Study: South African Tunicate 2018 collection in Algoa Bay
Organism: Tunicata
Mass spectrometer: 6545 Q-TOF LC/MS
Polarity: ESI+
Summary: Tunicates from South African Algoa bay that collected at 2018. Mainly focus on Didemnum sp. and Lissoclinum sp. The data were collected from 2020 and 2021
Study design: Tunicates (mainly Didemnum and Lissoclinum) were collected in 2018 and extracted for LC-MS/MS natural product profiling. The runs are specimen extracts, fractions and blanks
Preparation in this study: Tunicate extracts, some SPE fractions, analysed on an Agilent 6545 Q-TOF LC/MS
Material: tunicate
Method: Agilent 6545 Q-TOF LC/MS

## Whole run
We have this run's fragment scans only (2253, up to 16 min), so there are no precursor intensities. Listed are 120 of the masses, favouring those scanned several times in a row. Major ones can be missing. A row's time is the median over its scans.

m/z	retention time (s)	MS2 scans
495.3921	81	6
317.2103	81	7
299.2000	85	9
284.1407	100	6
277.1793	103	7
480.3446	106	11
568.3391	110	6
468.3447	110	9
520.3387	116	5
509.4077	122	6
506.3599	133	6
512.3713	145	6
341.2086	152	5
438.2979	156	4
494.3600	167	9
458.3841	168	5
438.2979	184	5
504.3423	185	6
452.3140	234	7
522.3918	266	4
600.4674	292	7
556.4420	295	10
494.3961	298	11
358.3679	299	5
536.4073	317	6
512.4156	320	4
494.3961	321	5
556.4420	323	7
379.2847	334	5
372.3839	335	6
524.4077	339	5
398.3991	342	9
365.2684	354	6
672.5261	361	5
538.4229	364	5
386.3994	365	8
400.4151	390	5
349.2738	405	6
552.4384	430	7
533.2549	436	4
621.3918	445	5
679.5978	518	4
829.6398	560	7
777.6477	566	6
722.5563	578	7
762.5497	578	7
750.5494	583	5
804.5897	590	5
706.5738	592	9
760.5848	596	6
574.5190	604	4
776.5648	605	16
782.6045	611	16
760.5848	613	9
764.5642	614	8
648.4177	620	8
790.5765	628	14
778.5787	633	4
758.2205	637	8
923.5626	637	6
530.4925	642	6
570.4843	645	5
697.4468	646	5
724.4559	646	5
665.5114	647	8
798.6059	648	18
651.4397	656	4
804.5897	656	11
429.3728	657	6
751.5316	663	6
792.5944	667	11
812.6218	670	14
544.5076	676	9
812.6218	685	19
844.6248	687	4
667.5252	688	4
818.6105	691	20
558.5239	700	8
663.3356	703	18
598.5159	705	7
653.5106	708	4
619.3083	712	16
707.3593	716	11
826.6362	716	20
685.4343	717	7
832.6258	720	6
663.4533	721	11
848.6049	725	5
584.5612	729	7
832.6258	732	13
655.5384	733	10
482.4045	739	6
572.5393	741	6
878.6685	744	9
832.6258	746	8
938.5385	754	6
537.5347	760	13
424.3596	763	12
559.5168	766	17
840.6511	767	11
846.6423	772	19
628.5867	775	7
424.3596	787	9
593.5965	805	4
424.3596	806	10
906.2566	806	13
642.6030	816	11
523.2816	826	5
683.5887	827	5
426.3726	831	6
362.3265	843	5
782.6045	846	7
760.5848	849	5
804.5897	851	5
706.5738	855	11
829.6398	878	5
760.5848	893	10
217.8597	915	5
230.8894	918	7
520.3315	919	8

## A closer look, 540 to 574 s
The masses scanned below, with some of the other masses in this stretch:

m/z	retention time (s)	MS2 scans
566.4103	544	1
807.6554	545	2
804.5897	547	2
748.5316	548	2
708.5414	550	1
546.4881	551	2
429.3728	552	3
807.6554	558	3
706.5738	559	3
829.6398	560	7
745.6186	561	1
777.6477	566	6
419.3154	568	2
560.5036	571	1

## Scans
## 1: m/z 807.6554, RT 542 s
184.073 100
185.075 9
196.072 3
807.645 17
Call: Ion formula C44H92N2O8P+; adduct and structure open. (p = 1.00)

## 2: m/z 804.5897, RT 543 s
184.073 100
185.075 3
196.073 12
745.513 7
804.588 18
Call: Best ion formula, uncertain: C45H84NNaO7P+. (p = 0.81)

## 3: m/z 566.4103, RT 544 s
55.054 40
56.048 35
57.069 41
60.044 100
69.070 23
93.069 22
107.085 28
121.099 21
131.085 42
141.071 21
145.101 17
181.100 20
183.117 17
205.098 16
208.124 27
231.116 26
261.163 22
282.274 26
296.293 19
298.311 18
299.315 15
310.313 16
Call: Small ions: 131.085 C10H11+, 107.085 C8H11+, 60.044 C2H6NO+, 57.069 C4H9+, 55.054 C4H7+.

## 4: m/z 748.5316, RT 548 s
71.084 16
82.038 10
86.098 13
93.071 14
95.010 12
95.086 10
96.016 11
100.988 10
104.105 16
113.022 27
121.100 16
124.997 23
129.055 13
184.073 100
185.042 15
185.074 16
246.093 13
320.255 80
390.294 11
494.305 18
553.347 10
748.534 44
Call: Formula only (level 4): ion C43H75NO7P+; adduct uncertain.

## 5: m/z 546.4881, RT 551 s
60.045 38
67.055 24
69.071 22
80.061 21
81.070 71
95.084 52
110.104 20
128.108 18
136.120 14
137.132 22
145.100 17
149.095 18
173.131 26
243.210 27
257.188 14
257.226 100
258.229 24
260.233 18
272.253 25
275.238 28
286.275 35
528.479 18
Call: Best ion formula, uncertain: C35H64NO3+. (p = 0.58)

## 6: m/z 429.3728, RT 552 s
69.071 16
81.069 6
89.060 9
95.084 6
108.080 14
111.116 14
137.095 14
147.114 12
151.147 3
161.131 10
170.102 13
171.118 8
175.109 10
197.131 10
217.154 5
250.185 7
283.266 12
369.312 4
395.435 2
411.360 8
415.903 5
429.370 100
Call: Precursor loses H2O to 411.360. Best ion formula, uncertain: C29H49O2+.

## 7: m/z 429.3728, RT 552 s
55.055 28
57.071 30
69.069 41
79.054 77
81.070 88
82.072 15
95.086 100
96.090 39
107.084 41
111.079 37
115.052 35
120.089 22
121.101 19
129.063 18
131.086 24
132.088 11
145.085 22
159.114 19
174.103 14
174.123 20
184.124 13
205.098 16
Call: Ion formula C29H49O2+; adduct and structure open. (p = 0.97)

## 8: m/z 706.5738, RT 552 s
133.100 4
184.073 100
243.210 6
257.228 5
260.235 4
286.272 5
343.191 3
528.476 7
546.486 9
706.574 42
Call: ether phosphatidylcholine; PC O-31:0; C39H80NO7P; [M+H]+. Sum composition; the individual chains are not resolved.

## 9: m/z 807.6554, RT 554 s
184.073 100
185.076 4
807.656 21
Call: Ion formula C44H92N2O8P+; adduct and structure open. (p = 1.00) Class: Glycerophospholipids.

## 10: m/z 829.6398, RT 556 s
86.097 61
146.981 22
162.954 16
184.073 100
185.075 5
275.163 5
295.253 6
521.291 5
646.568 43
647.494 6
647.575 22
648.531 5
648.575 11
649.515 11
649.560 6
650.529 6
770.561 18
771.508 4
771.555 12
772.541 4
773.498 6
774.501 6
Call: Ion formula C44H91N2NaO8P+; adduct and structure open. (p = 0.96)

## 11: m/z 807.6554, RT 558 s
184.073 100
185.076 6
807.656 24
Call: Ion formula C44H92N2O8P+; adduct and structure open. (p = 1.00) Class: Glycerophospholipids.

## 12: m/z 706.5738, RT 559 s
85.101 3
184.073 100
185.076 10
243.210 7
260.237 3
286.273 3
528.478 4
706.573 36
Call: ether phosphatidylcholine; PC O-31:0; C39H80NO7P; [M+H]+. Sum composition; the individual chains are not resolved.

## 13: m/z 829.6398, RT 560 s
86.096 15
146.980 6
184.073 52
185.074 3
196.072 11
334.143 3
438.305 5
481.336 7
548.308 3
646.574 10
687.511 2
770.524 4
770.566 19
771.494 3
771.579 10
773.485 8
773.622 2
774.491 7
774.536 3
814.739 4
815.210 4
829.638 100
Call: Ion formula C44H91N2NaO8P+; adduct and structure open. Another ion of the same compound would help confirm this. (p = 0.98)

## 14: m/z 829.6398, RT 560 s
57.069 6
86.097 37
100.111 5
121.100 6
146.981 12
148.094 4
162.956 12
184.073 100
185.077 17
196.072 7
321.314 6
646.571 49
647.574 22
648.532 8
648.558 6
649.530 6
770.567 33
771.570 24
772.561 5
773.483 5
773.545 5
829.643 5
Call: Ion formula C44H91N2NaO8P+; adduct and structure open. (p = 0.96)

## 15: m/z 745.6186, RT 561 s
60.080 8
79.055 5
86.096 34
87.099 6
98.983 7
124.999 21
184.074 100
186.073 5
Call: Fragments are those of a sphingomyelin. Mass fits SM 37:1;O2, C42H85N2O6P, as [M+H]+. Only the total of carbons and double bonds is known.

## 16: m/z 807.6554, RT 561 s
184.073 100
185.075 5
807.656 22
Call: Ion formula C44H92N2O8P+; adduct and structure open. (p = 1.00) Class: Glycerophospholipids.

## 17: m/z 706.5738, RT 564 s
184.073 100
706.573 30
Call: Level 3: PC O-31:0 | C39H80NO7P | [M+H]+. Sum composition; the individual chains are not resolved.

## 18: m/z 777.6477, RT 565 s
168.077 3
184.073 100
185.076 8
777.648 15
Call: A weak lead: PC O-35:1, C43H86NO7P, [M+NH4]+. This scan alone may not settle the call. (p = 0.66)

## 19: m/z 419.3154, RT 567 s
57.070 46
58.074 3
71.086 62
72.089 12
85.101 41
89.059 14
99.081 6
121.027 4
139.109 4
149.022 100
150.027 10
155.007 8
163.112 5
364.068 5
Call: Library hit: Diisononyl phthalate; C26H42O4; [M+H]+; c1ccc(C(=O)OCCCCCCC(C)C)c(C(=O)OCCCCCCC(C)C)c1. The isomer Maxacalcitol (C=C1C(=CC=C2CCCC3(C)C2CCC3C(C)OCCC(C)(C)O)CC(O)CC1O) fits about as well.

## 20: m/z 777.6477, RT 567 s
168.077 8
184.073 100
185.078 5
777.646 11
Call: A weak lead: PC O-35:1, C43H86NO7P, [M+NH4]+. This scan alone may not settle the call. (p = 0.67)

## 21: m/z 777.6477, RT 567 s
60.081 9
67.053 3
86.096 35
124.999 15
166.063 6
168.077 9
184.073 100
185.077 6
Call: A weak lead: PC O-35:1, C43H86NO7P, [M+NH4]+. (p = 0.68)

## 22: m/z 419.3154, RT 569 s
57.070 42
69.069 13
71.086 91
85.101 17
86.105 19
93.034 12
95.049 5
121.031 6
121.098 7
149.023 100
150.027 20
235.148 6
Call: Formula C26H42O4, ion [M+H]+. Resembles Diisononyl phthalate (CC(C)CCCCCCOC(=O)c1ccccc1C(=O)OCCCCCCC(C)C) but not peak for peak; possibly an isomer. Could also be Maxacalcitol (C=C1C(=CC=C2CCCC3(C)C2CCC3C(C)OCCC(C)(C)O)CC(O)CC1O).

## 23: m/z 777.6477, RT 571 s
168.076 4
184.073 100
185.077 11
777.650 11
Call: Likely the lipid PC O-35:1 (C43H86NO7P, [M+NH4]+). (p = 0.71)

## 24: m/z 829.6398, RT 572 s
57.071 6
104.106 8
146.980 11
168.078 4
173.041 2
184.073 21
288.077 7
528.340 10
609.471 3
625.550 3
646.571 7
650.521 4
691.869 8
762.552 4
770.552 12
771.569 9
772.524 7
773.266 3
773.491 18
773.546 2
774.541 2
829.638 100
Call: Ion formula C44H91N2NaO8P+; adduct and structure open. This scan alone may not settle the call. (p = 0.94)

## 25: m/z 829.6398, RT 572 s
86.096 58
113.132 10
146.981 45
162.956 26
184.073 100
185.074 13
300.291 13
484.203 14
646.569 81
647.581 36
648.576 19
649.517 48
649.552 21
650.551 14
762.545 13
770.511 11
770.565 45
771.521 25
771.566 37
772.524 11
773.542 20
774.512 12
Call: Ion formula C44H91N2NaO8P+; adduct and structure open. (p = 0.96)

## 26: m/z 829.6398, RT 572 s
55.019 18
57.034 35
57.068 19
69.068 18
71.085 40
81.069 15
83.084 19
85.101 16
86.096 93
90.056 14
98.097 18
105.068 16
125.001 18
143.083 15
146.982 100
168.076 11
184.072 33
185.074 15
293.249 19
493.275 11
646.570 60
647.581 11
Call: Ion formula C44H91N2NaO8P+; adduct and structure open. (p = 0.98) Class: Glycerophospholipids. Another ion of the same compound would help confirm this.

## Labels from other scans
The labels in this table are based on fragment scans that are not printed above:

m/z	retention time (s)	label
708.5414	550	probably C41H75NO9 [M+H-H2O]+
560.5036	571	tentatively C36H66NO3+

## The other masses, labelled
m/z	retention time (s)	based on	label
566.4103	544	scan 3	unassigned
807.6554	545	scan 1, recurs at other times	C44H92N2O8P+ (perhaps background, or a peak's tail)
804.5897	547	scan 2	tentatively C45H84NNaO7P+
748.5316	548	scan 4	C43H75NO7P+
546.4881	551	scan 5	tentatively C35H64NO3+
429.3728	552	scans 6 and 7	tentatively C29H49O2+
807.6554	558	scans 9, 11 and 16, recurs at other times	C44H92N2O8P+ (perhaps background, or a peak's tail)
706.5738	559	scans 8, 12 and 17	PC O-31:0, C39H80NO7P [M+H]+
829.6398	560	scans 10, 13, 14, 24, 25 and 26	C44H91N2NaO8P+
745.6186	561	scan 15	SM 37:1;O2, C42H85N2O6P [M+H]+
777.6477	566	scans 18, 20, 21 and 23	likely PC O-35:1, C43H86NO7P [M+NH4]+
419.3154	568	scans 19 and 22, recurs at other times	putatively Diisononyl phthalate or an isomer, C26H42O4 [M+H]+, usually a lab contaminant (perhaps background, or a peak's tail)